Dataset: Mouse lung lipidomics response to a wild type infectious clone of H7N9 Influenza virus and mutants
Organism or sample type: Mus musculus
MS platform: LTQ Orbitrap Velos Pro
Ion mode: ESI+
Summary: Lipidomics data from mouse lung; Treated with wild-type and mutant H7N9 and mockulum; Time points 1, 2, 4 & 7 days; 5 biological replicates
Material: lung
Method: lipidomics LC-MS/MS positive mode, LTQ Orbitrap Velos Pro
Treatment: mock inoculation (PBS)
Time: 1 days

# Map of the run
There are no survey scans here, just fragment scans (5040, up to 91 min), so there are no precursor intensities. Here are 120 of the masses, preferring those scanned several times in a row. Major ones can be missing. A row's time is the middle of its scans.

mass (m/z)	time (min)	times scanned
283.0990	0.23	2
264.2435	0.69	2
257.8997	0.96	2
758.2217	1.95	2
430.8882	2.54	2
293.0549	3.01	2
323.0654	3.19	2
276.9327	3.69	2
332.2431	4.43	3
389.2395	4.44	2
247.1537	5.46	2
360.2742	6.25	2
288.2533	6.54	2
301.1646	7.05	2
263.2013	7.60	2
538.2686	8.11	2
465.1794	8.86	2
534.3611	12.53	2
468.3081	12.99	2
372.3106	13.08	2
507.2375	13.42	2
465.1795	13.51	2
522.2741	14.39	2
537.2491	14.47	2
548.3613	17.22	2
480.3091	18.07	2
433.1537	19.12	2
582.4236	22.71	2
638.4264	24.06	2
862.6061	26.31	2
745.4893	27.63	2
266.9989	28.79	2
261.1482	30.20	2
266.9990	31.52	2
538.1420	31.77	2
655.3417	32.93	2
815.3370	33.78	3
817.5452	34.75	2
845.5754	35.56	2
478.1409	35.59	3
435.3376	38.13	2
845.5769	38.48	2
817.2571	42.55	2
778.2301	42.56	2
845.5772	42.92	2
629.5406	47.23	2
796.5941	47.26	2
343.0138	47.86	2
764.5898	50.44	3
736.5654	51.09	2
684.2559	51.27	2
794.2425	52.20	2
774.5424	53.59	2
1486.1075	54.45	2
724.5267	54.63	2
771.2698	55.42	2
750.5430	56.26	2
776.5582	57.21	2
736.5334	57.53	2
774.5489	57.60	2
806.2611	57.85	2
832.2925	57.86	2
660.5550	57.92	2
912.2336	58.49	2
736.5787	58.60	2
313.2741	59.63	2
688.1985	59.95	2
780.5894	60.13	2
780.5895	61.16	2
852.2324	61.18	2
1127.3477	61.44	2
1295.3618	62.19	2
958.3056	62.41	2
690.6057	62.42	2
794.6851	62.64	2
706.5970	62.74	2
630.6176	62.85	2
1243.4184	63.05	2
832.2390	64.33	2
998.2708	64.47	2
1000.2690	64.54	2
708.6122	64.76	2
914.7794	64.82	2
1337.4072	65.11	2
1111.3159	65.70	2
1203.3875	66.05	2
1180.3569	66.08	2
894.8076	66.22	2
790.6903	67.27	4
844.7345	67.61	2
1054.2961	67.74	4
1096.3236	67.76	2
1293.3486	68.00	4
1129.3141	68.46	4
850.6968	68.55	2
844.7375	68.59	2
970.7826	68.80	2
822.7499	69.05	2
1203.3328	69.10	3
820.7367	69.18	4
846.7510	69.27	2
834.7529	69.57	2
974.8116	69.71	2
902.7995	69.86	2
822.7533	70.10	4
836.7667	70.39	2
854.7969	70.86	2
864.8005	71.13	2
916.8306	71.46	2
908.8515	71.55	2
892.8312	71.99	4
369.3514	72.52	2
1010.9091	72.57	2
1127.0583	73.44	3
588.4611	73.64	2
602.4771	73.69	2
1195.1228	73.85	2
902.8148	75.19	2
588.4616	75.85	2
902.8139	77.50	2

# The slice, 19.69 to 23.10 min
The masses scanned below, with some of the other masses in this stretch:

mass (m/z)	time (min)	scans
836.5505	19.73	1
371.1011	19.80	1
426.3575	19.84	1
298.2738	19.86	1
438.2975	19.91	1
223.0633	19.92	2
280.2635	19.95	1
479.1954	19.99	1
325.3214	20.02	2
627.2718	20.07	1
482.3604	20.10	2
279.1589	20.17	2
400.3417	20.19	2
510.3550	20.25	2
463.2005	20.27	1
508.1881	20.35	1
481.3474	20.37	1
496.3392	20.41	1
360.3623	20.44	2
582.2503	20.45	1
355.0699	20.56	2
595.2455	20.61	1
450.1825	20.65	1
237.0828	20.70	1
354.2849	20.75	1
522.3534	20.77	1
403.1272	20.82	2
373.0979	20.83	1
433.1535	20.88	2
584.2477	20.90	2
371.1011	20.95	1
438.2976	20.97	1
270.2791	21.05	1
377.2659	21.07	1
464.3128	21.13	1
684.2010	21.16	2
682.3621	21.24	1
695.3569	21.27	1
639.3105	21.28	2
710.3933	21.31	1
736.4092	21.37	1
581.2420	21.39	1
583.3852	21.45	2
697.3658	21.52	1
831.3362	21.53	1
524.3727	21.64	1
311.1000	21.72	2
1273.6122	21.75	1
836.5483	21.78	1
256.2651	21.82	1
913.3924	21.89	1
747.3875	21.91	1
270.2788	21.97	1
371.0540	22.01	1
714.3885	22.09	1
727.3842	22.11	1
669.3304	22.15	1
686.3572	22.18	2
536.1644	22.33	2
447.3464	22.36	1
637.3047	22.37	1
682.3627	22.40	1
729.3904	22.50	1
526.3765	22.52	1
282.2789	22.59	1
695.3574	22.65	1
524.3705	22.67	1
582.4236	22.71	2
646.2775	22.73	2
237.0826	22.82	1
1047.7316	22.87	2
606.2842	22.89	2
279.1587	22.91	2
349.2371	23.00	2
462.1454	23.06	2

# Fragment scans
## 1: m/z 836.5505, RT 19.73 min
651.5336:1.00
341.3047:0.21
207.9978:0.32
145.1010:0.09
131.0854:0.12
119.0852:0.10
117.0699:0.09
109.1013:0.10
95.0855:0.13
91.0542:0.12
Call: Small ions: 145.1010 C11H13+, 131.0854 C10H11+, 119.0852 C9H11+, 117.0699 C9H9+, 109.1013 C8H13+, 95.0855 C7H11+, 91.0542 C7H7+.

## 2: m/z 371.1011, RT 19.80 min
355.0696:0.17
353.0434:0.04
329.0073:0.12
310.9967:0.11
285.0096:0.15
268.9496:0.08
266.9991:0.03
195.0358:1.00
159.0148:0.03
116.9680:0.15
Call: Likely siloxane background ion. A better scan would help confirm this. (p = 0.93)

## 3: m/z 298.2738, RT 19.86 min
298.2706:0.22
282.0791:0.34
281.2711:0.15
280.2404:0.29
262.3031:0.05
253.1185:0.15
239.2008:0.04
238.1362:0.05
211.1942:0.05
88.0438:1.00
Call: Tentative composition C18H36NO2+. Much of the strong signal is not assigned to this ion.

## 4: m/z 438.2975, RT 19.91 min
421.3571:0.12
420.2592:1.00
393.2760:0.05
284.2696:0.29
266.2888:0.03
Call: The ion is C21H45NO6P+. A better scan would help confirm this. Much of the strong signal is not assigned to this ion.

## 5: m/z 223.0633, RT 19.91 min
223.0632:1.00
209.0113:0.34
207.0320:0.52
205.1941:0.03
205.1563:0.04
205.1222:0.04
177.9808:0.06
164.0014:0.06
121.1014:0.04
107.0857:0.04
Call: Small ions: 107.0857 C8H11+.

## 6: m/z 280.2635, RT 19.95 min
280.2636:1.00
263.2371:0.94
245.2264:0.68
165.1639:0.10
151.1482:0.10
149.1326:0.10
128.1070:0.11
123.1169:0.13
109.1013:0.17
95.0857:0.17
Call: Likely the lipid FA 18:2 amide (C18H33NO, [M+H]+). (p = 0.79).
Peak formulas, by exact mass:
95.0857 C7H11+ loss of C11H23NO
109.1013 C8H13+ loss of C10H21NO
123.1169 C9H15+ loss of C9H19NO
128.1070 C7H14NO+ loss of C11H20
149.1326 C11H17+ loss of C7H17NO
151.1482 C11H19+ loss of C7H15NO
165.1639 C12H21+ loss of C6H13NO
245.2264 C18H29+ loss of H2O + NH3
263.2371 C18H31O+ loss of NH3
280.2636 precursor

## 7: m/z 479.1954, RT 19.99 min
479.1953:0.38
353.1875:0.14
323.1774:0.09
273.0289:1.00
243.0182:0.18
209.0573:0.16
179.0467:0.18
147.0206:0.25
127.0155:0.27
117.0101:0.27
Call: Likely formula C21H36O8P2 ([M+H]+, ion C21H37O8P2+). (p = 0.81).
Peak formulas, by exact mass:
127.0155 C2H8O4P+
147.0206 C5H8O3P+
179.0467 C6H12O4P+
209.0573 C7H14O5P+
243.0182 C6H13O6P2+
273.0289 C7H15O7P2+
323.1774 C18H28O3P+ loss of C3H9O5P
353.1875 C19H30O4P+ loss of C2H7O4P
479.1953 precursor
Ranked candidates for C21H36O8P2 [M+H]+:
COP(=O)(OC)OCC1(CO)COP(Oc2ccc(C(C)(C)C)cc2C(C)(C)C)OC1 (in silico) 0.13
none of these 0.87

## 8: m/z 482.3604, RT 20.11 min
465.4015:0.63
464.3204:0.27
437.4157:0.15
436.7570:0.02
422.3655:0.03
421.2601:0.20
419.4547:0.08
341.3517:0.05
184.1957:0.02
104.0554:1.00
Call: The ion is C24H53NO6P+. A better scan would help confirm this. Much of the strong signal is not assigned to this ion.

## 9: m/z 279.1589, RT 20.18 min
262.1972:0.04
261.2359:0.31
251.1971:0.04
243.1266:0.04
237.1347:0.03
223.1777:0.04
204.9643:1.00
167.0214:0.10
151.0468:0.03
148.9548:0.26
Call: The ion is C16H23O4+. A better scan would help confirm this. Much of the strong signal is not assigned to this ion.

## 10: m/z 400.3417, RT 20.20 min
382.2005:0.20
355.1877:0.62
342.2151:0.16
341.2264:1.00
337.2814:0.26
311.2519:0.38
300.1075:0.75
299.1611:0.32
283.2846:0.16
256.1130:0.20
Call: Tentative composition C23H46NO4+. Much of the strong signal is not assigned to this ion.

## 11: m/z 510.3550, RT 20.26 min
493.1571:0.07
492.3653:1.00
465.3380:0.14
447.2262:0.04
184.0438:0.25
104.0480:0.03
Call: Tentative composition C25H53NO7P+. Much of the strong signal is not assigned to this ion.

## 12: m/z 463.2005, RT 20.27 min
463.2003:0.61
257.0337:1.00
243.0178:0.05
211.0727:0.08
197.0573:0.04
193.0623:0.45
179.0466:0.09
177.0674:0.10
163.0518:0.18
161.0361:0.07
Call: Tentative formulas, best first: C21H37O7P2+, score 0.32.

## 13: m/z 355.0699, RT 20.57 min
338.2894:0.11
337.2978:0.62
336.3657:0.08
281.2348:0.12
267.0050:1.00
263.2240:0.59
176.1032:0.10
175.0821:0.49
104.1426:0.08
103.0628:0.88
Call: Likely siloxane background ion. A better scan would help confirm this. (p = 0.93)

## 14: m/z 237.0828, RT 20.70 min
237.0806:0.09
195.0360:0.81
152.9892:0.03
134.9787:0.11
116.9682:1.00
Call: Likely inorganic or metal-containing ion. (p = 0.93)

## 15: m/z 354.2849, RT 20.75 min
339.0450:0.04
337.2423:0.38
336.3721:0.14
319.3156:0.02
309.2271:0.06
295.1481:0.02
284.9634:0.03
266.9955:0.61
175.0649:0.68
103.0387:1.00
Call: Likely siloxane background ion. A better scan would help confirm this. (p = 0.93)

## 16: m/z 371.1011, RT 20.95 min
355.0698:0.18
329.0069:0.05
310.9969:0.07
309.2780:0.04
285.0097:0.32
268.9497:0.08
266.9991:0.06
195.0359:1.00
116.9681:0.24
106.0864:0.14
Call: Likely siloxane background ion. A better scan would help confirm this. (p = 0.93)

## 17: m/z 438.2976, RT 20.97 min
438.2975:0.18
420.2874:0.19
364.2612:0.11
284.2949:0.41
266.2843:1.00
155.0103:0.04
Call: C21H44NO6P, seen as [M+H]+: LPE O-16:1.
Peak formulas, by exact mass:
155.0103 C3H8O5P+
266.2843 C18H36N+ loss of C3H9O6P
284.2949 C18H38NO+ loss of C3H7O5P
364.2612 C18H39NO4P+ loss of C3H6O2
420.2874 C21H43NO5P+ loss of H2O
438.2975 precursor

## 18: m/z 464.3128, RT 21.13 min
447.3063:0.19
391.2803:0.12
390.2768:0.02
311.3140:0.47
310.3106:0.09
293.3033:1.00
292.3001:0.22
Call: The ion is C23H47NO6P+.

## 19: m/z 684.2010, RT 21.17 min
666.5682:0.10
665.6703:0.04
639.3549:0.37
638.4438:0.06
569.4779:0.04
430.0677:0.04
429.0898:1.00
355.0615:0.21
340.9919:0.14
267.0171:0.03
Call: Likely siloxane background ion. A better scan would help confirm this. (p = 0.93)

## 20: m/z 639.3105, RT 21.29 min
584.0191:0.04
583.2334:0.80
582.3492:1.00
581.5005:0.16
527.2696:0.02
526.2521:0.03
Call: Tentative composition C33H51O8P2+. What was isolated is the M+2 isotope of that ion.

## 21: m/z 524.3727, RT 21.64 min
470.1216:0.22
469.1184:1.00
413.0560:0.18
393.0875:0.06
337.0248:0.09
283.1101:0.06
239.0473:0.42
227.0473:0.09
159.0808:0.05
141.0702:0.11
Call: The ion is C26H55NO7P+. Much of the strong signal is not assigned to this ion.

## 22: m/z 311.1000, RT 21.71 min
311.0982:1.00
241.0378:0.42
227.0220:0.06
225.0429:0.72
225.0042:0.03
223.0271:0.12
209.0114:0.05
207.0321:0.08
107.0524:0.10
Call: Likely siloxane background ion. (p = 0.95)

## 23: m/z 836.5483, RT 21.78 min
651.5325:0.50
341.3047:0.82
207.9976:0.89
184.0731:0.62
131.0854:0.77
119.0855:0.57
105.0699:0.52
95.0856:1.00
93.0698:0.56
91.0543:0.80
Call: Small ions: 131.0854 C10H11+, 119.0855 C9H11+, 105.0699 C8H9+, 95.0856 C7H11+, 93.0698 C7H9+, 91.0543 C7H7+. Possible markers: 91.0543 (benzyl or tropylium).

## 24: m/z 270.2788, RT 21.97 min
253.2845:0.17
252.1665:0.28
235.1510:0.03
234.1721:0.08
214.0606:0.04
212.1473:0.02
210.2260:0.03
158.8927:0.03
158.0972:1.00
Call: Tentative composition C17H36NO+. Much of the strong signal is not assigned to this ion.

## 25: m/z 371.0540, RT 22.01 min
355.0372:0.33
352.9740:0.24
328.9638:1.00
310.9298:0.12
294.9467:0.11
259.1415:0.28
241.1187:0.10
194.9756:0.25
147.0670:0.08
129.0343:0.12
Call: Likely metal adduct ion. A better scan would help confirm this. (p = 0.76)

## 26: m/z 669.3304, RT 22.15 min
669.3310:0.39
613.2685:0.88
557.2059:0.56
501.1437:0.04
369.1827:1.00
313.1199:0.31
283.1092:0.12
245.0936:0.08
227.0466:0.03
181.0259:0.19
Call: Tentative formulas, best first: C41H46N2NaO5+, score 0.13. Precursor loses C4H8 to 613.2685.

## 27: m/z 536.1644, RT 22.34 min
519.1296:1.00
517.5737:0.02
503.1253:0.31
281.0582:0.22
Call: Likely siloxane background ion. A better scan would help confirm this. (p = 0.93)

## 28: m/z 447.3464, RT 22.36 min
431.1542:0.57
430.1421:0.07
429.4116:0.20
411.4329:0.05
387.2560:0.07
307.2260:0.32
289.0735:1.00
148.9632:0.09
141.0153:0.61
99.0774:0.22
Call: Tentative composition C28H47O4+. Much of the strong signal is not assigned to this ion.

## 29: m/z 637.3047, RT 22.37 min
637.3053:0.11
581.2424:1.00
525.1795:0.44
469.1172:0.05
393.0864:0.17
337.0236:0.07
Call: Tentative formulas, best first: C29H49O15+, score 0.77. Top candidate: [M+H]+ of C29H48O15. If C29H49O15+: fragment formulas: 581.2424 C25H41O15+, 525.1795 C21H33O15+, 469.1172 C17H25O15+, 393.0864 C11H21O15+. Precursor loses C4H8 to 581.2424.

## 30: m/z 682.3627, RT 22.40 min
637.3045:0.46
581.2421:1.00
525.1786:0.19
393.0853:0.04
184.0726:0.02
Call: Tentative formulas, best first: C35H58NO8P2+, score 0.19. Precursor loses C2H7N to 637.3045.

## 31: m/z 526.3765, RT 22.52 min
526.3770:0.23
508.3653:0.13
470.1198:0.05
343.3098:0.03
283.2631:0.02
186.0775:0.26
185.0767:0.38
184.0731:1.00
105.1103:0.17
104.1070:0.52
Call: Tentative composition C26H55NO7P+. What was isolated is the M+2 isotope of that ion. (p = 0.87)

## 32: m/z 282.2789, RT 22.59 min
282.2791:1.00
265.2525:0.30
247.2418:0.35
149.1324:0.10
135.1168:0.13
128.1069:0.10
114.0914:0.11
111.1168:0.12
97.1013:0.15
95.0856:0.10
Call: [M+H]+ of FA 18:1 amide, C18H35NO; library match, given at the level the spectrum supports. Double-bond position and branching are not determined. Compound class: fatty acid amide.
Peak formulas, by exact mass:
95.0856 C7H11+ loss of C11H25NO
97.1013 C7H13+ loss of C11H23NO
111.1168 C8H15+ loss of C10H21NO
114.0914 C6H12NO+ loss of C12H24
128.1069 C7H14NO+ loss of C11H22
135.1168 C10H15+
149.1324 C11H17+
247.2418 C18H31+ loss of H2O + NH3
265.2525 C18H33O+ loss of NH3
282.2791 precursor

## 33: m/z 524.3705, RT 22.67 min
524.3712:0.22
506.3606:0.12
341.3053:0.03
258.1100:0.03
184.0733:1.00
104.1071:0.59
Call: Level 3: LPC 18:0 | C26H54NO7P | [M+H]+.
Peak formulas, by exact mass:
104.1071 C5H14NO+
184.0733 C5H15NO4P+
506.3606 C26H53NO6P+ loss of H2O
524.3712 precursor

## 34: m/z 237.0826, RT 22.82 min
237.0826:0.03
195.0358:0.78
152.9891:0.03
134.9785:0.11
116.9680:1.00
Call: Likely inorganic or metal-containing ion. (p = 0.93)

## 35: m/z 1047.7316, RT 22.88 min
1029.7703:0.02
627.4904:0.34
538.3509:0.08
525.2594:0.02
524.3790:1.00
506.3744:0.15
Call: The ion is C52H109N2O14P2+. A better scan would help confirm this. Much of the strong signal is not assigned to this ion.

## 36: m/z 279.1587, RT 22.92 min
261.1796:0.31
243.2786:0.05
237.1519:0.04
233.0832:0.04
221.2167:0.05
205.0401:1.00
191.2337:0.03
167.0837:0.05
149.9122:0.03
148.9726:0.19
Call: The ion is C16H23O4+. A better scan would help confirm this. Much of the strong signal is not assigned to this ion.

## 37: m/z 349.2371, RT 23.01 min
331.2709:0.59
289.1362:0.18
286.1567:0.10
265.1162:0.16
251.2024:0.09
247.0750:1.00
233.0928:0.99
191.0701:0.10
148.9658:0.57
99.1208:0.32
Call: The ion is C21H33O4+. A better scan would help confirm this. Much of the strong signal is not assigned to this ion.

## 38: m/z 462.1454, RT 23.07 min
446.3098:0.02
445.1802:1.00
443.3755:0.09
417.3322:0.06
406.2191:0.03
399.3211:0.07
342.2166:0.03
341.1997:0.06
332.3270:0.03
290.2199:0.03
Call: Likely siloxane background ion. A better scan would help confirm this. (p = 0.93)

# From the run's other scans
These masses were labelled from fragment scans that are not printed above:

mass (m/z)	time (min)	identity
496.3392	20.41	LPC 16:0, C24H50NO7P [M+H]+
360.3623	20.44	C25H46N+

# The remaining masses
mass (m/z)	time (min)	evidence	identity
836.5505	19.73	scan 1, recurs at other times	unknown (perhaps background, or a peak's tail)
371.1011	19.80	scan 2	probably a siloxane background ion
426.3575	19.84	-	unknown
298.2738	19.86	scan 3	tentatively C18H36NO2+ (the spectrum may be mixed)
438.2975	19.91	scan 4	probably C21H45NO6P+ (the spectrum may be mixed)
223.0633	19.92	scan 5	unknown
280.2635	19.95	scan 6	likely FA 18:2 amide, C18H33NO [M+H]+
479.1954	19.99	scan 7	probably C21H36O8P2 [M+H]+
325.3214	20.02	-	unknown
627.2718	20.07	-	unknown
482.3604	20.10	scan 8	probably C24H53NO6P+ (the spectrum may be mixed)
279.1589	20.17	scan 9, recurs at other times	probably C16H23O4+ (the spectrum may be mixed) (perhaps background, or a peak's tail)
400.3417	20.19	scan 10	tentatively C23H46NO4+ (the spectrum may be mixed)
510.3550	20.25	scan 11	tentatively C25H53NO7P+ (the spectrum may be mixed)
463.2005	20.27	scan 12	unknown
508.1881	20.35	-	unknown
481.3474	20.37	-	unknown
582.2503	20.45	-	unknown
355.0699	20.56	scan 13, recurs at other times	probably a siloxane background ion (perhaps background, or a peak's tail)
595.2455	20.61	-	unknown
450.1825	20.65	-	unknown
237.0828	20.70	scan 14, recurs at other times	probably an inorganic or metal-containing ion (perhaps background, or a peak's tail)
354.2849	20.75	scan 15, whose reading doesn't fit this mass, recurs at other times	unknown (perhaps background, or a peak's tail)
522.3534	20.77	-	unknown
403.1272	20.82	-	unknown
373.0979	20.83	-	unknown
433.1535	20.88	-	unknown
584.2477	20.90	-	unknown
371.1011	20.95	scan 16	probably a siloxane background ion
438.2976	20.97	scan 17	putatively LPE O-16:1, C21H44NO6P [M+H]+
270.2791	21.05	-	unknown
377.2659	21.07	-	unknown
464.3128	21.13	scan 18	probably C23H47NO6P+
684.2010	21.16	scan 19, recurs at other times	probably a siloxane background ion (perhaps background, or a peak's tail)
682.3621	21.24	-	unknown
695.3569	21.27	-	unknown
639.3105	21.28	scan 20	perhaps an isotope peak of C33H51O8P2+
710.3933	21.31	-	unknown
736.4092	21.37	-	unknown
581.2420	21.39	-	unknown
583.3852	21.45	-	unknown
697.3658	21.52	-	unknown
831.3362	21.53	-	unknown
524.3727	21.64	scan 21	probably C26H55NO7P+ (the spectrum may be mixed)
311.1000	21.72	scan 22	probably a siloxane background ion
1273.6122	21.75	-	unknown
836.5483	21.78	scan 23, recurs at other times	unknown (perhaps background, or a peak's tail)
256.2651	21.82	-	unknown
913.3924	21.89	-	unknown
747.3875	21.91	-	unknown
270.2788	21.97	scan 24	tentatively C17H36NO+ (the spectrum may be mixed)
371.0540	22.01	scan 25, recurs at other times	probably a metal adduct ion (perhaps background, or a peak's tail)
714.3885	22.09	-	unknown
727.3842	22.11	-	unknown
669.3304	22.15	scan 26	unknown
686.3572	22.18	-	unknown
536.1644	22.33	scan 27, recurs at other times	probably a siloxane background ion (perhaps background, or a peak's tail)
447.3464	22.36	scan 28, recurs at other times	tentatively C28H47O4+ (the spectrum may be mixed) (perhaps background, or a peak's tail)
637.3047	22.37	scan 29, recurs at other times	unknown (perhaps background, or a peak's tail)
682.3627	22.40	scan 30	unknown
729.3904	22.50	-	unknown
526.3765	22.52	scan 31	perhaps an isotope peak of C26H55NO7P+
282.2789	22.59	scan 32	putatively FA 18:1 amide, C18H35NO [M+H]+, usually a lab contaminant
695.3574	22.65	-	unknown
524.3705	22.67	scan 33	LPC 18:0, C26H54NO7P [M+H]+
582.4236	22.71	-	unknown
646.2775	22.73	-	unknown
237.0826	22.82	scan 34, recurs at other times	probably an inorganic or metal-containing ion (perhaps background, or a peak's tail)
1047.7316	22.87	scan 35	probably C52H109N2O14P2+ (the spectrum may be mixed)
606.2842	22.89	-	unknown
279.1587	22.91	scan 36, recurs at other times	probably C16H23O4+ (the spectrum may be mixed) (perhaps background, or a peak's tail)
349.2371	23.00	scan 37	probably C21H33O4+ (the spectrum may be mixed)
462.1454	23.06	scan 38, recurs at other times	probably a siloxane background ion (perhaps background, or a peak's tail)